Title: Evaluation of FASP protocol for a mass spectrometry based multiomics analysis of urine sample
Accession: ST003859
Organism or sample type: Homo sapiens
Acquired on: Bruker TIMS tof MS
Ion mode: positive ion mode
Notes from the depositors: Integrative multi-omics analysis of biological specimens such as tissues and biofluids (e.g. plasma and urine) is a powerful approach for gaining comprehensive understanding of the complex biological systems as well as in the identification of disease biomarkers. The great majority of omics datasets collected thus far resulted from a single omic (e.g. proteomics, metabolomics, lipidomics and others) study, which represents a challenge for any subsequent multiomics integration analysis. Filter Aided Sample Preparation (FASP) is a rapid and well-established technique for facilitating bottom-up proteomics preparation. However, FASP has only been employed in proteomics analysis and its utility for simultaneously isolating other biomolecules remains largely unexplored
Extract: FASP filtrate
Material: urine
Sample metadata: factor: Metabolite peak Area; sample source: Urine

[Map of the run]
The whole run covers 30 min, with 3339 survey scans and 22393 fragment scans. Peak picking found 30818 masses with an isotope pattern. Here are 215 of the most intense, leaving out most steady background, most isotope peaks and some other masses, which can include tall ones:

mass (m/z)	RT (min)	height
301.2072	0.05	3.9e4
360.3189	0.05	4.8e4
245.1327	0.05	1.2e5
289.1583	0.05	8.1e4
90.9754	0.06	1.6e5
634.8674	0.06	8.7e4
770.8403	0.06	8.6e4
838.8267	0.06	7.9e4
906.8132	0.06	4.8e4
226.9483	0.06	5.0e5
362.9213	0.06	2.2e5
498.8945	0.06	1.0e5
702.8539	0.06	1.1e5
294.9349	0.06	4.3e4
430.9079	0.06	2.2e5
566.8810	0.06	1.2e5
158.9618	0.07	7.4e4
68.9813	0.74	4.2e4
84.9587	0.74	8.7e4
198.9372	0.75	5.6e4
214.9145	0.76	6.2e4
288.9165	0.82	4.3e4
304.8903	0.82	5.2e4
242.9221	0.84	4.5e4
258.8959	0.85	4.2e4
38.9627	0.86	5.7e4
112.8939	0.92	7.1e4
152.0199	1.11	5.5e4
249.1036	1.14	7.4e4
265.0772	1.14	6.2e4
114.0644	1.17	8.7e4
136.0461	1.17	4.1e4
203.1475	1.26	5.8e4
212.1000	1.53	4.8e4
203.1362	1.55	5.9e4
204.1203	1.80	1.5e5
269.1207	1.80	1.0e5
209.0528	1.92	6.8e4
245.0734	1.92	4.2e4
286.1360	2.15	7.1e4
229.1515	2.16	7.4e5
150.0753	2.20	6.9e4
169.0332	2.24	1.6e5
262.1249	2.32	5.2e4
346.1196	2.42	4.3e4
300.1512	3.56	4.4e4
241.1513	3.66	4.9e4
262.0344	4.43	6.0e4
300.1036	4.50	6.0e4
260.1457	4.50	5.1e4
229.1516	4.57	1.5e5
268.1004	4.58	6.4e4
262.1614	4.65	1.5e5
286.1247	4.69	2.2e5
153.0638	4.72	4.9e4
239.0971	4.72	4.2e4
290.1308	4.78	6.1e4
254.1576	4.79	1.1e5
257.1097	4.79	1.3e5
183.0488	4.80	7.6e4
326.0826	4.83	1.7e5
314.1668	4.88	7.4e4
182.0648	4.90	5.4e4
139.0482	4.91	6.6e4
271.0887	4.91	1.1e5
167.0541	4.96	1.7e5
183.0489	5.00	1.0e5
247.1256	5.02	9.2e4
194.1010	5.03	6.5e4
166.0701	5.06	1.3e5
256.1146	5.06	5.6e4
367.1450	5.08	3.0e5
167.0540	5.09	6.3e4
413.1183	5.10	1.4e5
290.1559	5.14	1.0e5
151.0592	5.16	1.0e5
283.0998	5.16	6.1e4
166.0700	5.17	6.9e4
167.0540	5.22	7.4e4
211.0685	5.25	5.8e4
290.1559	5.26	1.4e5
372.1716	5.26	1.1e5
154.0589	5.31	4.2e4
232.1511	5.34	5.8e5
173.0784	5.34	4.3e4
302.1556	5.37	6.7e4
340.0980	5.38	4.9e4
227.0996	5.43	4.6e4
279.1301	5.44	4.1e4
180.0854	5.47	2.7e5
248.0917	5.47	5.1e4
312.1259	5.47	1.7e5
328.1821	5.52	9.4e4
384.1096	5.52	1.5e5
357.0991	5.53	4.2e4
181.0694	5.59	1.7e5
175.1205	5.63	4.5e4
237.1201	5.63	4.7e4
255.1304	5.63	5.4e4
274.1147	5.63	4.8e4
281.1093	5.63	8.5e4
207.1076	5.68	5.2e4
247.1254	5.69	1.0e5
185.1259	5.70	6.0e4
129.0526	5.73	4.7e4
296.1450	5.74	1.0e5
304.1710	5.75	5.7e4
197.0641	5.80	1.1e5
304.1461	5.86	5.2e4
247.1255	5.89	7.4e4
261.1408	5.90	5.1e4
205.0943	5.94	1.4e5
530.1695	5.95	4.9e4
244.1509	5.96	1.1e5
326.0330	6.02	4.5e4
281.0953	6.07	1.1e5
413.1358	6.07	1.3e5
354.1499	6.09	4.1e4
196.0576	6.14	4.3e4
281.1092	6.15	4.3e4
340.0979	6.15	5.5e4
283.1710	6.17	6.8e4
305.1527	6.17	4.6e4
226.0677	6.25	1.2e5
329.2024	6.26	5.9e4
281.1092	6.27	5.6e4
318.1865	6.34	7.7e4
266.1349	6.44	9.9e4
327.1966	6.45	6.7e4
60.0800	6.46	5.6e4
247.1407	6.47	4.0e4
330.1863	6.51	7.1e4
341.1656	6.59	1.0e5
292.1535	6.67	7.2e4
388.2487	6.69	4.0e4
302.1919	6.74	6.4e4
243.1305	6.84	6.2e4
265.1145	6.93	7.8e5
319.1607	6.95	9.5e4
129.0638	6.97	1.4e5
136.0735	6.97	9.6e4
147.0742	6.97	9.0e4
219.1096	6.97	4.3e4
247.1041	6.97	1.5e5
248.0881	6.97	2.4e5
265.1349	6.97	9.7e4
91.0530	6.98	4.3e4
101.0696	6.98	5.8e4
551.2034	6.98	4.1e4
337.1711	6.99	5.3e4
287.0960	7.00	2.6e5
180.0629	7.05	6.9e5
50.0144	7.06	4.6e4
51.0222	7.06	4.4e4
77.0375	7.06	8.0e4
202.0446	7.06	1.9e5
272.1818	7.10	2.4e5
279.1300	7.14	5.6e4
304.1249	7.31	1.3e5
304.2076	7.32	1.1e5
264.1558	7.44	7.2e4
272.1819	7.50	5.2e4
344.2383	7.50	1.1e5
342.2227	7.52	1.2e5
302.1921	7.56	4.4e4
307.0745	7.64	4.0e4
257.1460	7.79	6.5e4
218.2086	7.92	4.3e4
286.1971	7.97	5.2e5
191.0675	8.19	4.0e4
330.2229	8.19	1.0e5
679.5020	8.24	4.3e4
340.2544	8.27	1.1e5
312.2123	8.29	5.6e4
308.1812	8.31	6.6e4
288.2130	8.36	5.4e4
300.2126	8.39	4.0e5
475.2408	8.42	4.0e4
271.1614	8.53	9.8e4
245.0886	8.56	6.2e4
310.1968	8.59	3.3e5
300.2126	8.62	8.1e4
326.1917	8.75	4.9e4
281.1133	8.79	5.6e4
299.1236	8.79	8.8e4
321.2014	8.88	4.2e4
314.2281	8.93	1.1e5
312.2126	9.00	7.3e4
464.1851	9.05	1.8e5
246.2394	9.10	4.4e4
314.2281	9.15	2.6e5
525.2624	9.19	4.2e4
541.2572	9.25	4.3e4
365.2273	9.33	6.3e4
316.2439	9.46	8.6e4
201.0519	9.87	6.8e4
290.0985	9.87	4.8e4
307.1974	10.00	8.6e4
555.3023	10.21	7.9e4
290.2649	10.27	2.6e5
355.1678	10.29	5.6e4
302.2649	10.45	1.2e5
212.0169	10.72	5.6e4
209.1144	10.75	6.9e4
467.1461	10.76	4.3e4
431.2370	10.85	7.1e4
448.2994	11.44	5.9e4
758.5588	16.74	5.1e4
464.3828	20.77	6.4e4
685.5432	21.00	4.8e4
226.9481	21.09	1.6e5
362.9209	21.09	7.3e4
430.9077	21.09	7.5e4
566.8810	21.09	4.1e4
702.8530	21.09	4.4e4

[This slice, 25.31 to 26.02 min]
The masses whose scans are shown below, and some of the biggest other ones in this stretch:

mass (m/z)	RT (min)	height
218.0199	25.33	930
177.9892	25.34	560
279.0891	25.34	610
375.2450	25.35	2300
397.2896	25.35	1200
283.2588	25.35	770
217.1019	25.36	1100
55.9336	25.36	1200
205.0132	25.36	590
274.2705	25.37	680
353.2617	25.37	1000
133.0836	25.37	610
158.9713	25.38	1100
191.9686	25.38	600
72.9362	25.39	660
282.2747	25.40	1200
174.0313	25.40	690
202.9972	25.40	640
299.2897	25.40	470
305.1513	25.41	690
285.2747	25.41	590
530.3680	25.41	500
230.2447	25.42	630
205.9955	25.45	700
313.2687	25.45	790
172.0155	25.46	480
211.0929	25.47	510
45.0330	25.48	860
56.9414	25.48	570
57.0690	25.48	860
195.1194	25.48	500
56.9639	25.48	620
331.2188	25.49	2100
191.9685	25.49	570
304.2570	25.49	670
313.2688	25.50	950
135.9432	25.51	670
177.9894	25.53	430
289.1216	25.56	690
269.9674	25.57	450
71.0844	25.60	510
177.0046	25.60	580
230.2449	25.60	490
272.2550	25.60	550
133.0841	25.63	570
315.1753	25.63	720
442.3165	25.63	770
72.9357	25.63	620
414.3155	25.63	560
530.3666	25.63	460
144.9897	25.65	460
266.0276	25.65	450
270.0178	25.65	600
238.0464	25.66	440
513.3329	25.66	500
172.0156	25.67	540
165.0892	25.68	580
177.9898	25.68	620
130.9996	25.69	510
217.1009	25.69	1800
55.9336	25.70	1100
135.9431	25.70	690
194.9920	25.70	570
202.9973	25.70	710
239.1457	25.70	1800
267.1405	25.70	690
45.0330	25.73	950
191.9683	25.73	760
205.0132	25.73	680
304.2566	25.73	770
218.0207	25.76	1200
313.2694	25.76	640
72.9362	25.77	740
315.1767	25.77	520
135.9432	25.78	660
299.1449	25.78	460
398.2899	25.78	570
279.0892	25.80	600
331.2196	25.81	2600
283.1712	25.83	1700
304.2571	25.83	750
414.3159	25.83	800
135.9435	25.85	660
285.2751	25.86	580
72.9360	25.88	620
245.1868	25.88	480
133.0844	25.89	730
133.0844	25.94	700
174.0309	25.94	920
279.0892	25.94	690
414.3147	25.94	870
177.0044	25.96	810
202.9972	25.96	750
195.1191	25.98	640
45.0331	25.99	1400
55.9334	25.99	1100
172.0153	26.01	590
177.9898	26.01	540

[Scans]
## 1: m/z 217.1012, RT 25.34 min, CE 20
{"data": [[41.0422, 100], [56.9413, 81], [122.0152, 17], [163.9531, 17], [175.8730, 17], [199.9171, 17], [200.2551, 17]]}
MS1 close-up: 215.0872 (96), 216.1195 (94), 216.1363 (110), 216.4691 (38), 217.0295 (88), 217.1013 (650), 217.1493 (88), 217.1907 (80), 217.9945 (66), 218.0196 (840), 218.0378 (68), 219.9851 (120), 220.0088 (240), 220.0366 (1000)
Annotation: Likely inorganic or metal-containing ion. A better scan would help confirm this.

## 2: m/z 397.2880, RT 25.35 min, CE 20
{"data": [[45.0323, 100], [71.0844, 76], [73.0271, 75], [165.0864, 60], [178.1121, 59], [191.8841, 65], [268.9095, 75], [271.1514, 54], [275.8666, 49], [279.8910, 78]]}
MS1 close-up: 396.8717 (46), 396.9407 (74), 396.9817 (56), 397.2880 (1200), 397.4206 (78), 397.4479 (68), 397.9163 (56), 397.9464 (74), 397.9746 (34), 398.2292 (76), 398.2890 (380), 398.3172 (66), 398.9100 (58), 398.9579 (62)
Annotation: Small ions: 73.0271 C3H5O2+, 71.0844 C5H11+, 45.0323 C2H5O+.

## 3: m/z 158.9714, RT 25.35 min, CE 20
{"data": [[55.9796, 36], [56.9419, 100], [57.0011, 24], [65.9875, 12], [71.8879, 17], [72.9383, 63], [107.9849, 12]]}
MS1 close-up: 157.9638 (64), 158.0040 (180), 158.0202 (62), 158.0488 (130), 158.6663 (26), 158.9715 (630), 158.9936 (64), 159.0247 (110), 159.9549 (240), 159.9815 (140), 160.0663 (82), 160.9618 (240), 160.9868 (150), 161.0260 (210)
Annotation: Likely inorganic or metal-containing ion.

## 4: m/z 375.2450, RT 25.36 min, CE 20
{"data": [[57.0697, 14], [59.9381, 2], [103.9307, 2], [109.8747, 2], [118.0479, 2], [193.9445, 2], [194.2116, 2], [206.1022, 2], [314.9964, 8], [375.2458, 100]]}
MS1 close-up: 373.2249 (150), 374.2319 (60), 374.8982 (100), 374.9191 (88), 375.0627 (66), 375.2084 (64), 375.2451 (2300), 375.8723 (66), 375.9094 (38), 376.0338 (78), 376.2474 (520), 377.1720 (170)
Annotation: Small ions: 118.0479 C4H8NO3+, 57.0697 C4H9+.

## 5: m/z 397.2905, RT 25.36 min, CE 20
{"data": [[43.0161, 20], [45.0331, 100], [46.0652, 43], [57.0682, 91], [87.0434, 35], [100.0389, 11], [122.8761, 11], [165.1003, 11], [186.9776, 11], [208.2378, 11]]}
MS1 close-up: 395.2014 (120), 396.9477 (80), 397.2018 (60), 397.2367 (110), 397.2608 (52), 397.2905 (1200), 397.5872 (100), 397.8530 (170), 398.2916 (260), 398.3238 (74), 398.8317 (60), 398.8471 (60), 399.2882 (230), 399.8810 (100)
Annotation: Ion formula probably C23H41O5+. This ion alone may not settle the call.

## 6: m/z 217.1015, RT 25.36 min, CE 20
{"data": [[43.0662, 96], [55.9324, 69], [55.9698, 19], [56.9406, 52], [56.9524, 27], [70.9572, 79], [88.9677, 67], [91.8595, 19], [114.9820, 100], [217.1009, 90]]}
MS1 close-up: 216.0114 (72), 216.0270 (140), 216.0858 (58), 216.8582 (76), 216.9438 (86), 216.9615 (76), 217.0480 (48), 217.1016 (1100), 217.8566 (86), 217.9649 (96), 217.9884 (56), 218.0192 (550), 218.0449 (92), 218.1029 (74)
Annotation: Likely inorganic or metal-containing ion. A better scan would help confirm this.

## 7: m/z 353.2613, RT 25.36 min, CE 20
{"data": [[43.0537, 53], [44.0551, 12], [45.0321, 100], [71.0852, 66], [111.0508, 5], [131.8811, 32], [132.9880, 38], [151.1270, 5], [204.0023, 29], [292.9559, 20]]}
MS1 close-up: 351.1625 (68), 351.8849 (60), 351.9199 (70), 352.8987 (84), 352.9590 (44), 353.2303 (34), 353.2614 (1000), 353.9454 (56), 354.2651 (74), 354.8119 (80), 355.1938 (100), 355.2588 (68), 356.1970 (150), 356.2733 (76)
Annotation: Small ions: 71.0852 C5H11+, 45.0321 C2H5O+, 43.0537 C3H7+.

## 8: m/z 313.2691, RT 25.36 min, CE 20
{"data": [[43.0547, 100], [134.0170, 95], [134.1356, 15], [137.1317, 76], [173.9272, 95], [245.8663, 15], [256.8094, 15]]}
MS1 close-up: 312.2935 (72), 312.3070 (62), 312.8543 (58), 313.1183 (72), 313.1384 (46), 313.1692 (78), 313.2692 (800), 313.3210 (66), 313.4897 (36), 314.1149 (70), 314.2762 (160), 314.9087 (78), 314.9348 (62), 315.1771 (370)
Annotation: Ion formula probably C19H37O3+. A better scan would help confirm this. Much of the strong signal is not assigned to this ion.

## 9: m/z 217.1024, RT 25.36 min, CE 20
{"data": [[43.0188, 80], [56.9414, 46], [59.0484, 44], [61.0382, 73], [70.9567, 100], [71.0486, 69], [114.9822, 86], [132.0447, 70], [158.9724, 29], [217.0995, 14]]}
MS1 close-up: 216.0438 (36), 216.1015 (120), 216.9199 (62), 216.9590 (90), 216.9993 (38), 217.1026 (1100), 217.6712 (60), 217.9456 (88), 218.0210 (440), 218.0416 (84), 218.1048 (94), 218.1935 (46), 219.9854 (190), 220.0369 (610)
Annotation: Likely inorganic or metal-containing ion. A better scan would help confirm this.

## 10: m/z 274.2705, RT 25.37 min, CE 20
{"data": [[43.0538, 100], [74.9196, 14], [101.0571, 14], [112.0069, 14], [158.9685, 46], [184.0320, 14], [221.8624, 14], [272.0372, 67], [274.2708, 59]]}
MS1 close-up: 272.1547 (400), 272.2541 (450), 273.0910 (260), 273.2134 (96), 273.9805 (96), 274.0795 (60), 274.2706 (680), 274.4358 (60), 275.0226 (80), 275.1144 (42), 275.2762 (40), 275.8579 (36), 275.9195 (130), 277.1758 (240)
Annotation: Tentatively Palmitic acid, CCCCCCCCCCCCCCCC(=O)O or a related isomer (C16H32O2, [M+NH4]+). Much of the strong signal is not assigned to this ion.

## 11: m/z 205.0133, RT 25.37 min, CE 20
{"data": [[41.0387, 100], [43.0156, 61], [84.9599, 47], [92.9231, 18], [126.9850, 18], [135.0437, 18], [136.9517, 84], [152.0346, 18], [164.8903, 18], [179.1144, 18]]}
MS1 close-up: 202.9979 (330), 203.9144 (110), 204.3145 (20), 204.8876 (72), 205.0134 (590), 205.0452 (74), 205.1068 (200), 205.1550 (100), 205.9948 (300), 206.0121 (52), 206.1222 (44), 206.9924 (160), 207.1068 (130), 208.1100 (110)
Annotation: Neutral losses: C5H8 to 136.9517.

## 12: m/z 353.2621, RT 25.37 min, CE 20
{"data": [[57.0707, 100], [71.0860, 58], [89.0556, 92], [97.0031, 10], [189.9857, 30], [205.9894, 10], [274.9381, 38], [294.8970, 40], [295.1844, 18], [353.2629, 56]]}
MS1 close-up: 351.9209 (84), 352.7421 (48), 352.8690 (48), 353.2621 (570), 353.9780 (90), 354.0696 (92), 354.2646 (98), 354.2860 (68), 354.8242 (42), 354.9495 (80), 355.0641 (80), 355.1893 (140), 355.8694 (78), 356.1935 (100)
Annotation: Ion formula probably C21H37O4+. This ion alone may not settle the call. Much of the strong signal is not assigned to this ion.

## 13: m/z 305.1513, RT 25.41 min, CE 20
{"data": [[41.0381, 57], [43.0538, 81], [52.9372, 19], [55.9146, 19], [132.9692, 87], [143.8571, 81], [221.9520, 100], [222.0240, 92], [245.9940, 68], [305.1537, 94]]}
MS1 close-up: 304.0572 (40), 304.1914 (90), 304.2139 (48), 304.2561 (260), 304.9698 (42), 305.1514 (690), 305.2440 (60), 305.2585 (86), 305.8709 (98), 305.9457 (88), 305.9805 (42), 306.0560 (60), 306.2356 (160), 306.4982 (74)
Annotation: Ion formula probably C12H26NaO7+. This ion alone may not settle the call. Much of the strong signal is not assigned to this ion.

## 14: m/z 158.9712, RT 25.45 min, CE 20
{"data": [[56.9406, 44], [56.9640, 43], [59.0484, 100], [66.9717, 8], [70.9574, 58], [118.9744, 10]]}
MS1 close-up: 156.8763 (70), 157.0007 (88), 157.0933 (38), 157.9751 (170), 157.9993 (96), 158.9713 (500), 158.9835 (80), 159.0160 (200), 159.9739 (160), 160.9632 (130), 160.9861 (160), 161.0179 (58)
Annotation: Likely inorganic or metal-containing ion. A better scan would help confirm this.

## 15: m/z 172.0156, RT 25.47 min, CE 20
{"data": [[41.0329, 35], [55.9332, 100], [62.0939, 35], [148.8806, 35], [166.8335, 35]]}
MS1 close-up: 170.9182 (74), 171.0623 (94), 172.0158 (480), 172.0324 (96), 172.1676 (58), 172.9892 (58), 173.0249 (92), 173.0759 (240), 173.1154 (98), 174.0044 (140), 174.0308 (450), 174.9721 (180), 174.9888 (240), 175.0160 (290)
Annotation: Likely inorganic or metal-containing ion.

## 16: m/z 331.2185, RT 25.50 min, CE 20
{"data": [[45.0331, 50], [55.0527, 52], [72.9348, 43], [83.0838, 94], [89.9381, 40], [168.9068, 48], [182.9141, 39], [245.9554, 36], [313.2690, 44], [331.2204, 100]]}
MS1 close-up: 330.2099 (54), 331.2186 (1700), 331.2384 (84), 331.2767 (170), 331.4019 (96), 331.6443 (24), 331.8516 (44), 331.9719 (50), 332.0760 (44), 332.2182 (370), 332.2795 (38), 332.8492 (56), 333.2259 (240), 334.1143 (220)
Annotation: Small ions: 83.0838 C6H11+, 55.0527 C4H7+, 45.0331 C2H5O+.

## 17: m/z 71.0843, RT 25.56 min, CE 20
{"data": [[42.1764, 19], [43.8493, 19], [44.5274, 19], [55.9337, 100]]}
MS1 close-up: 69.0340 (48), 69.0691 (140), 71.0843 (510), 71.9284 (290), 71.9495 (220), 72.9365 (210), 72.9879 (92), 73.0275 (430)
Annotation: Ion formula probably C5H11+. Possibly formed in the source. Much of the strong signal is not assigned to this ion.

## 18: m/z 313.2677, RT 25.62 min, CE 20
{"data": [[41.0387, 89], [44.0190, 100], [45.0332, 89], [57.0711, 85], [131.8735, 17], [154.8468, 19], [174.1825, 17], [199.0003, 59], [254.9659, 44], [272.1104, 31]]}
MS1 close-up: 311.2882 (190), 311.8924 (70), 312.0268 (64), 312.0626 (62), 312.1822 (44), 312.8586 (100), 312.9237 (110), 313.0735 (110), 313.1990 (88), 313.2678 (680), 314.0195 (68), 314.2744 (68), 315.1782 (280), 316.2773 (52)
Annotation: Ion formula probably C19H37O3+. A better scan would help confirm this. Much of the strong signal is not assigned to this ion.

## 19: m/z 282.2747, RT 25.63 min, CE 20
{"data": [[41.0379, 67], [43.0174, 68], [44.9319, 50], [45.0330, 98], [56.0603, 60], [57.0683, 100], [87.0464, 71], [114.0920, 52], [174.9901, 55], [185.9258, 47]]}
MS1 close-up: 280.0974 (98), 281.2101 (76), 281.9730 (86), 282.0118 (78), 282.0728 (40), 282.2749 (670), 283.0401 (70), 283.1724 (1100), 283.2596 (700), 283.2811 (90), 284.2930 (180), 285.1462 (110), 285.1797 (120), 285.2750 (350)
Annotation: Composition C18H36NO+; not identified further. A better scan would help confirm this.

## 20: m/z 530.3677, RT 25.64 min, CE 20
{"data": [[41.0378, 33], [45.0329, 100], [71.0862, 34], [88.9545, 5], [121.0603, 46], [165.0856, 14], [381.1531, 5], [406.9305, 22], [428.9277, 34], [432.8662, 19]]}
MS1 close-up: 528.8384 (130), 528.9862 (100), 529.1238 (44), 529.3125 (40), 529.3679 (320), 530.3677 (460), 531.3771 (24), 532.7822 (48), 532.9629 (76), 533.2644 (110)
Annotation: Small ions: 71.0862 C5H11+, 45.0329 C2H5O+, 41.0378 C3H5+.

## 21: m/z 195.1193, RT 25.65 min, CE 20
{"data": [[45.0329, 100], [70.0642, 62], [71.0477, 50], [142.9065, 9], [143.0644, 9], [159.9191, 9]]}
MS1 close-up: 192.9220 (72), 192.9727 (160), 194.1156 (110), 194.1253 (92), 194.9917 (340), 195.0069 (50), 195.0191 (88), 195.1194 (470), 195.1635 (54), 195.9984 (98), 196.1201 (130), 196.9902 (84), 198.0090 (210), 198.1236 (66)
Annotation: Small ions: 70.0642 C4H8N+. Possible markers: 70.0642 (proline immonium). The spectrum may be mixed.

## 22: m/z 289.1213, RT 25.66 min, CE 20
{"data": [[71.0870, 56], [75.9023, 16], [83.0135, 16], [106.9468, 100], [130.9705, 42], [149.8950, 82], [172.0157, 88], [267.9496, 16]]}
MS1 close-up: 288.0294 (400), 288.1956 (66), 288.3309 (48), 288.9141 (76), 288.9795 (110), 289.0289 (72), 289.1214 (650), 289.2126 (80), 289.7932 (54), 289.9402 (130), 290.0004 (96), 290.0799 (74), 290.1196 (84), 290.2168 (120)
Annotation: Small ions: 83.0135 C4H3O2+, 71.0870 C5H11+.

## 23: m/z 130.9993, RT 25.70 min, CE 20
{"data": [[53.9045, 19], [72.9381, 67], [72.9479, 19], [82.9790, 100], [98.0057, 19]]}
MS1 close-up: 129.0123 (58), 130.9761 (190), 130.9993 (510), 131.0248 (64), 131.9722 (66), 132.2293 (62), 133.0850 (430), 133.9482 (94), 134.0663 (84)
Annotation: Likely inorganic or metal-containing ion.

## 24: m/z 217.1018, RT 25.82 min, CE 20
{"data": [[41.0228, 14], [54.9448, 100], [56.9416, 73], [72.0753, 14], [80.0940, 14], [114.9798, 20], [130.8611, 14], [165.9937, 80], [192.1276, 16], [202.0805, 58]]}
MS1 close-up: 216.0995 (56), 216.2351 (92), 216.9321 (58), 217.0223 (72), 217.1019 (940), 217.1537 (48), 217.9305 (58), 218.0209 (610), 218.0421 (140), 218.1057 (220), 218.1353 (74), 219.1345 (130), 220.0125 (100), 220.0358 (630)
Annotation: Likely inorganic or metal-containing ion. A better scan would help confirm this.

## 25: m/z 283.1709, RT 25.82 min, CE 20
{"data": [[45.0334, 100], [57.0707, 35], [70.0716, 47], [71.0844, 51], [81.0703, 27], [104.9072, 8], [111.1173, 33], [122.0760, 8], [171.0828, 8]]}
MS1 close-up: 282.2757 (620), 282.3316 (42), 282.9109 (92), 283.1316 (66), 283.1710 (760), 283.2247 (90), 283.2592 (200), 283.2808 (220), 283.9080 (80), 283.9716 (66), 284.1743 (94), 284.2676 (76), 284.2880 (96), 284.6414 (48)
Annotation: Small ions: 111.1173 C8H15+, 81.0703 C6H9+, 71.0844 C5H11+, 57.0707 C4H9+, 45.0334 C2H5O+.

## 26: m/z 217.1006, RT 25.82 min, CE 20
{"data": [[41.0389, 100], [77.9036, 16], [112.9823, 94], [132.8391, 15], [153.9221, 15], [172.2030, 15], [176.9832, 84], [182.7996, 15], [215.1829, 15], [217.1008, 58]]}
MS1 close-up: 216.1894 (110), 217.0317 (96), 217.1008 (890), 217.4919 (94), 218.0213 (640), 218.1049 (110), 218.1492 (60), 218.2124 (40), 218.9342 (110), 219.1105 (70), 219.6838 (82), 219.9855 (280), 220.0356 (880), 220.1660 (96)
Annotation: Likely inorganic or metal-containing ion. A better scan would help confirm this.

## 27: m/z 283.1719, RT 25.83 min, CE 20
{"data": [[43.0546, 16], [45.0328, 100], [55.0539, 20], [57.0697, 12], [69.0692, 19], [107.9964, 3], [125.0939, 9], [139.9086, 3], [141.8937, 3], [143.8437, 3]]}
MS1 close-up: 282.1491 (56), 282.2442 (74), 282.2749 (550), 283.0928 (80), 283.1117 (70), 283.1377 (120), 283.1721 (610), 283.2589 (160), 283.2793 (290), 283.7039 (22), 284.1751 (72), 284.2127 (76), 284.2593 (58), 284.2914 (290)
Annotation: Formula candidates: C12H27O7+, score 0.59. Top candidate: [M+H]+ of C12H26O7. Assuming C12H27O7+: assigned product ions: 69.0692 C5H9+, 55.0539 C4H7+, 45.0328 C2H5O+, 43.0546 C3H7+. The spectrum may be mixed.

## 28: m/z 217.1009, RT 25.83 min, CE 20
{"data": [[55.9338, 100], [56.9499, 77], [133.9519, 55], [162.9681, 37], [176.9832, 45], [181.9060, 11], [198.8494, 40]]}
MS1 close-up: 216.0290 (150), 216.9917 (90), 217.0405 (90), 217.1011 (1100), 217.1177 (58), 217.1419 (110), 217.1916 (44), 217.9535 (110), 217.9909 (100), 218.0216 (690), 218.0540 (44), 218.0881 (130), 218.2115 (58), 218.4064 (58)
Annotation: Likely inorganic or metal-containing ion. A better scan would help confirm this.

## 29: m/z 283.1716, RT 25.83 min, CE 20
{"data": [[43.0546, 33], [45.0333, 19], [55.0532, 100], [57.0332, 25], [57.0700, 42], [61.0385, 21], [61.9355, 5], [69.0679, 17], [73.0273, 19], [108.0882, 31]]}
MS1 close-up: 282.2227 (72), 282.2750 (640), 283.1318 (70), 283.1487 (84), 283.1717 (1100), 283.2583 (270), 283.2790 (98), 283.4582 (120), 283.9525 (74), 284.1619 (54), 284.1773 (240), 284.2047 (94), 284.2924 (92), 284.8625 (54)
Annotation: Small ions: 73.0273 C3H5O2+, 57.0700 C4H9+, 57.0332 C3H5O+, 55.0532 C4H7+, 43.0546 C3H7+. Formula candidates: C12H27O7+, score 0.34; C16H27O2S+, score 0.13.

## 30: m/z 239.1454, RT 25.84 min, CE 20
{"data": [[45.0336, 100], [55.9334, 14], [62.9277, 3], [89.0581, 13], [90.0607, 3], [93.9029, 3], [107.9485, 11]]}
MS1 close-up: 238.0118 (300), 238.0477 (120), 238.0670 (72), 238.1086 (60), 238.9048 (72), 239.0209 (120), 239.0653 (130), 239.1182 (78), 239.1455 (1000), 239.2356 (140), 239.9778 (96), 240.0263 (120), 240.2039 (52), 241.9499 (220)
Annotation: Ion C10H23O6+, likely [M+H]+ of C10H22O6; structure open.

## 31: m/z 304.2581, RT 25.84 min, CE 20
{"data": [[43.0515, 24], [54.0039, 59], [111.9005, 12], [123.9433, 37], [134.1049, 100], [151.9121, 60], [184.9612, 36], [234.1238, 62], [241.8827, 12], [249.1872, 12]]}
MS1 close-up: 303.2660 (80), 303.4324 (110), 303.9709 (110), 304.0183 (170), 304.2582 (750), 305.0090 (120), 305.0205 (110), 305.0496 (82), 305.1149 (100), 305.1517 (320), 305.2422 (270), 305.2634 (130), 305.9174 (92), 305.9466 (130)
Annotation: Ion formula probably C18H35NNaO+. This ion alone may not settle the call. Much of the strong signal is not assigned to this ion.

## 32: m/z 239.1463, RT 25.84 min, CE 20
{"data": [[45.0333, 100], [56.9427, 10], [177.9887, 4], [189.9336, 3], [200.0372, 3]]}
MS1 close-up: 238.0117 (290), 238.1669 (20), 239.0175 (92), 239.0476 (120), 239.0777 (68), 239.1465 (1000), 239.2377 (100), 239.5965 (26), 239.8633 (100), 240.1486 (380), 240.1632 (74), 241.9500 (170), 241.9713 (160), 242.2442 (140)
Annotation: Small ions: 45.0333 C2H5O+.

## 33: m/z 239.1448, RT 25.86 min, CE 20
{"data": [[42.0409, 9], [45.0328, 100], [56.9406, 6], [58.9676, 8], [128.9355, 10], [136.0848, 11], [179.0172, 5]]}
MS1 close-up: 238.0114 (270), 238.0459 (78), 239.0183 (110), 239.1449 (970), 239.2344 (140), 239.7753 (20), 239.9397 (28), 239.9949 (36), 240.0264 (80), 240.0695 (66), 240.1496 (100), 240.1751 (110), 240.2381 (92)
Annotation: Ion C10H23O6+, likely [M+H]+ of C10H22O6; structure open. A better scan would help confirm this.
Chance of each structure for C10H22O6 [M+H]+: pentaethylene glycol, OCCOCCOCCOCCOCCO, p=0.27; other, p=0.73

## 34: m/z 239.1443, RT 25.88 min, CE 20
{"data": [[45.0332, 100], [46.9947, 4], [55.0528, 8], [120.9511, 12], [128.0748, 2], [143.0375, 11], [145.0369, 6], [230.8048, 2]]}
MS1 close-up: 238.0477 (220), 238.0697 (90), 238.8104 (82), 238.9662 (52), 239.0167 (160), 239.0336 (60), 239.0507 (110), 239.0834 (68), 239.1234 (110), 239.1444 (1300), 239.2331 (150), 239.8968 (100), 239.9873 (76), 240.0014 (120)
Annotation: Small ions: 55.0528 C4H7+, 45.0332 C2H5O+. Formula candidates: C14H23OS+, score 0.28; C17H19O+, score 0.21.

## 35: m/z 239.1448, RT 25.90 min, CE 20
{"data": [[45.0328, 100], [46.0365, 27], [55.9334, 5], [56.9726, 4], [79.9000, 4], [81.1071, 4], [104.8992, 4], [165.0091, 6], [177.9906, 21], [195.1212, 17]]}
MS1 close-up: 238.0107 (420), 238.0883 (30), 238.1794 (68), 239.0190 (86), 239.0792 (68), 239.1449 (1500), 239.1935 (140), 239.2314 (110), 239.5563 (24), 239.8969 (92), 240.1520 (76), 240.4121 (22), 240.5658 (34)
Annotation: Ion C10H23O6+, likely [M+H]+ of C10H22O6; structure open. A better scan would help confirm this.
Chance of each structure for C10H22O6 [M+H]+: pentaethylene glycol, OCCOCCOCCOCCOCCO, p=0.27; other, p=0.73

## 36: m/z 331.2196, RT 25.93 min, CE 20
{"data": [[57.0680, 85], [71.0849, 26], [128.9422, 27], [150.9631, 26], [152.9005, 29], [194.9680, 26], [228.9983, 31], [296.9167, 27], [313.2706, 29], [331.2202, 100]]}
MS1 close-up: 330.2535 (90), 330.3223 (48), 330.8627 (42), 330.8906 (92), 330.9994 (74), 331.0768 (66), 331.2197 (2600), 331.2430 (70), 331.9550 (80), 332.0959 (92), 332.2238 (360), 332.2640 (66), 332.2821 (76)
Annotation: Ion formula probably C16H31N2O5+. The call may need more than this one scan. Much of the strong signal is not assigned to this ion.

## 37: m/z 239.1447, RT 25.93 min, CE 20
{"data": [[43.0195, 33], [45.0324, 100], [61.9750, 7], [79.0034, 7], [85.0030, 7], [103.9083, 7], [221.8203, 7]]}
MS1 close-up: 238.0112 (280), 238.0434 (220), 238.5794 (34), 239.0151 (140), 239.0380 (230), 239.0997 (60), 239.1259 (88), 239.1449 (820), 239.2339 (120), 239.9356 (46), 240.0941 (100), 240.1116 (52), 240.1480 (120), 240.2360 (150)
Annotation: Ion C10H23O6+, likely [M+H]+ of C10H22O6; structure open. A better scan would help confirm this.
Chance of each structure for C10H22O6 [M+H]+: pentaethylene glycol, OCCOCCOCCOCCOCCO, p=0.25; other, p=0.75

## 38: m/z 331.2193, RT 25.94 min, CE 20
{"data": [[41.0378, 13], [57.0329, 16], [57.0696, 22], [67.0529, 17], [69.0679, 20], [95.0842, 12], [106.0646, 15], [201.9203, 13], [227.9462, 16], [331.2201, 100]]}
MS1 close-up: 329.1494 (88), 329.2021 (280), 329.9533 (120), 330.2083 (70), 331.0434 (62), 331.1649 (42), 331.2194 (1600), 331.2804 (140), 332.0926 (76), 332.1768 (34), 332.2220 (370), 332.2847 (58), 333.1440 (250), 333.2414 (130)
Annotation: Small ions: 69.0679 C5H9+, 57.0696 C4H9+, 57.0329 C3H5O+, 41.0378 C3H5+. Formula candidates: C16H31N2O5+, score 0.45.

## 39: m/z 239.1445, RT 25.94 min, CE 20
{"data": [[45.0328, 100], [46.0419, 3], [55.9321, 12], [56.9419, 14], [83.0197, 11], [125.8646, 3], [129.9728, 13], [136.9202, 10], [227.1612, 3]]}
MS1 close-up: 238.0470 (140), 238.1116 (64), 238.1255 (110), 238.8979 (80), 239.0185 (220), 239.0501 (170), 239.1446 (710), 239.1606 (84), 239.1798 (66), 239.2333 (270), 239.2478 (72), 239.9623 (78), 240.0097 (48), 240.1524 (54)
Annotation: Ion C10H23O6+, likely [M+H]+ of C10H22O6; structure open. A better scan would help confirm this. The spectrum may be mixed.
Chance of each structure for C10H22O6 [M+H]+: pentaethylene glycol, OCCOCCOCCOCCOCCO, p=0.27; other, p=0.73

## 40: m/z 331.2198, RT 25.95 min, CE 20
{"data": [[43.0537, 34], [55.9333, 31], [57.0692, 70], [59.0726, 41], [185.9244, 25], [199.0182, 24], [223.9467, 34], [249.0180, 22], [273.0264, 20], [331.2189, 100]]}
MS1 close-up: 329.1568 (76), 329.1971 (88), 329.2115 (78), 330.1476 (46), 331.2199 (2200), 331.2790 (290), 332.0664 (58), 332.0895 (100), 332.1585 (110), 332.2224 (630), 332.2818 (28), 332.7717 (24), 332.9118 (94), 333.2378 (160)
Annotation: Small ions: 57.0692 C4H9+, 43.0537 C3H7+.

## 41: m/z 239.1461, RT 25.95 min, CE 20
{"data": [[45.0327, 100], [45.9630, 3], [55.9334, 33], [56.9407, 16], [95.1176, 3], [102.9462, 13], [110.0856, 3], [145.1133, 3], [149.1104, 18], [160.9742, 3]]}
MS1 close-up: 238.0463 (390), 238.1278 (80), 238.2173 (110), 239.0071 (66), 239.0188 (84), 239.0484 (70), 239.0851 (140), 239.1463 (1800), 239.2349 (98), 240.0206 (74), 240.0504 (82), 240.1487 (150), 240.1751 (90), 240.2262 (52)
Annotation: Ion C10H23O6+, likely [M+H]+ of C10H22O6; structure open. A better scan would help confirm this.
Chance of each structure for C10H22O6 [M+H]+: pentaethylene glycol, OCCOCCOCCOCCOCCO, p=0.27; other, p=0.73

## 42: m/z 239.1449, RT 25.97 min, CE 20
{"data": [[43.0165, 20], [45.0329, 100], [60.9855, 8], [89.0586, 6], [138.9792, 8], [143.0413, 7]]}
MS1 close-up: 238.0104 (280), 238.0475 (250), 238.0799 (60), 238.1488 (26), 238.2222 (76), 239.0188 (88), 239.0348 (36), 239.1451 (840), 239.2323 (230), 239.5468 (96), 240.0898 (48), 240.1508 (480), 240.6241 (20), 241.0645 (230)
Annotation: Small ions: 45.0329 C2H5O+, 43.0165 C2H3O+.

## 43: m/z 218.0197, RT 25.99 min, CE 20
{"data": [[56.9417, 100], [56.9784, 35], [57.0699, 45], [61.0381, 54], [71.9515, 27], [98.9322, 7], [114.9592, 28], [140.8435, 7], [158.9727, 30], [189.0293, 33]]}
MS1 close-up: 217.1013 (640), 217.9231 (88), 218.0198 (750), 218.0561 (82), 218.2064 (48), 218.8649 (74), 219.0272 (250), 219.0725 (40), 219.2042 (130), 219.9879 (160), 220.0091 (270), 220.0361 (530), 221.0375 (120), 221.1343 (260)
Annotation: Likely inorganic or metal-containing ion.

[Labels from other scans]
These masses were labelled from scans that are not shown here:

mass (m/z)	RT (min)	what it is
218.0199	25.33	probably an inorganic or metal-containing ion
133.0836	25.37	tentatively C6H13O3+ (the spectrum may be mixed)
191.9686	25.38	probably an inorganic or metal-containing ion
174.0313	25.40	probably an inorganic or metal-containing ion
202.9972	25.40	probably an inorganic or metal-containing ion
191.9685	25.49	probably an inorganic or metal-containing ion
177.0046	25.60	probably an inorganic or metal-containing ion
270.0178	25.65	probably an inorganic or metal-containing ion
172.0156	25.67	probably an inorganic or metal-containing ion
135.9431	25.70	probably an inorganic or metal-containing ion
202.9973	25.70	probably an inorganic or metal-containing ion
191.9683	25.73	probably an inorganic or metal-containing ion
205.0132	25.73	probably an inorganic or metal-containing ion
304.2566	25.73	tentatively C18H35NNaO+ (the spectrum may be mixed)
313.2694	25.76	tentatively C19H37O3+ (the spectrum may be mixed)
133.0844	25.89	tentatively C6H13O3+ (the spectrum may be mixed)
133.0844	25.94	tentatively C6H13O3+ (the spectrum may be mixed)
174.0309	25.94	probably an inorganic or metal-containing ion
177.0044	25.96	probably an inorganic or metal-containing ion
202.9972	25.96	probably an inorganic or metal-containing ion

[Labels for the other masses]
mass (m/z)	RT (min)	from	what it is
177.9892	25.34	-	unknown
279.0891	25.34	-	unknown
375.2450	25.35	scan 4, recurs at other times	unknown (perhaps background, or a peak's tail)
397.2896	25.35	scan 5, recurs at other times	tentatively C23H41O5+ (perhaps background, or a peak's tail)
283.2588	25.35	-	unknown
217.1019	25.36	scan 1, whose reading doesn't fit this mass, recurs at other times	unknown (perhaps background, or a peak's tail)
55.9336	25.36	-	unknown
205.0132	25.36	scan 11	unknown
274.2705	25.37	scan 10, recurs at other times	tentatively Palmitic acid or an isomer, C16H32O2 [M+NH4]+ (the spectrum may be mixed) (perhaps background, or a peak's tail)
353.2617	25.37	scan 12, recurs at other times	tentatively C21H37O4+ (the spectrum may be mixed) (perhaps background, or a peak's tail)
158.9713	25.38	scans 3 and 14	probably an inorganic or metal-containing ion
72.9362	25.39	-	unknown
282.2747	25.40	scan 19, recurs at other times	probably C18H36NO+ (perhaps background, or a peak's tail)
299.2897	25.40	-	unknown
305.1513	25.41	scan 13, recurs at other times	tentatively C12H26NaO7+ (the spectrum may be mixed) (perhaps background, or a peak's tail)
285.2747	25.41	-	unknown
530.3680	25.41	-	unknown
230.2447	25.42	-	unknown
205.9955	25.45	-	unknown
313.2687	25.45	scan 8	tentatively C19H37O3+ (the spectrum may be mixed)
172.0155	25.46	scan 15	probably an inorganic or metal-containing ion
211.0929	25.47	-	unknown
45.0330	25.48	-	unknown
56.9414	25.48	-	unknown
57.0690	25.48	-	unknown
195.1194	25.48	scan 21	unknown
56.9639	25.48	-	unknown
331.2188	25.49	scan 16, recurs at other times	unknown (perhaps background, or a peak's tail)
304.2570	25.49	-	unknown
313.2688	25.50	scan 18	tentatively C19H37O3+ (the spectrum may be mixed)
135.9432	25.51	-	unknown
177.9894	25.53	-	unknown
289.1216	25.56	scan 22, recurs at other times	unknown (perhaps background, or a peak's tail)
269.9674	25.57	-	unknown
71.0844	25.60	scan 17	tentatively C5H11+ (the spectrum may be mixed)
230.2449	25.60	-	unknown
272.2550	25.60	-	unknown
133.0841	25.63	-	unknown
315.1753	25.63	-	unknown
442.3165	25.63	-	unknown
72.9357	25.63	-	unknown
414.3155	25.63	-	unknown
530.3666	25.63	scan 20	unknown
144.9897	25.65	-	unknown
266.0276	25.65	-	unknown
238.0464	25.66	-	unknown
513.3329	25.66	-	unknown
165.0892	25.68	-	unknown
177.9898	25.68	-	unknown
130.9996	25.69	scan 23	probably an inorganic or metal-containing ion
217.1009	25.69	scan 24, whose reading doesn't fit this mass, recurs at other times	unknown (perhaps background, or a peak's tail)
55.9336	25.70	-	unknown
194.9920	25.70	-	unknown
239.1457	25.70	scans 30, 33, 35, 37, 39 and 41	probably C10H22O6 [M+H]+
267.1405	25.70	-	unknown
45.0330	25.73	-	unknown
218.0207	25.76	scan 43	probably an inorganic or metal-containing ion
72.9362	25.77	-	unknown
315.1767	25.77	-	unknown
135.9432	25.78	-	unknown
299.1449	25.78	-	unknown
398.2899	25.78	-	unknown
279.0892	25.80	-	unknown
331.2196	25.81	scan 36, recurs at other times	tentatively C16H31N2O5+ (the spectrum may be mixed) (perhaps background, or a peak's tail)
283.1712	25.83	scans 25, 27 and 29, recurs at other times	unknown (perhaps background, or a peak's tail)
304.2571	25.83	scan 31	tentatively C18H35NNaO+ (the spectrum may be mixed)
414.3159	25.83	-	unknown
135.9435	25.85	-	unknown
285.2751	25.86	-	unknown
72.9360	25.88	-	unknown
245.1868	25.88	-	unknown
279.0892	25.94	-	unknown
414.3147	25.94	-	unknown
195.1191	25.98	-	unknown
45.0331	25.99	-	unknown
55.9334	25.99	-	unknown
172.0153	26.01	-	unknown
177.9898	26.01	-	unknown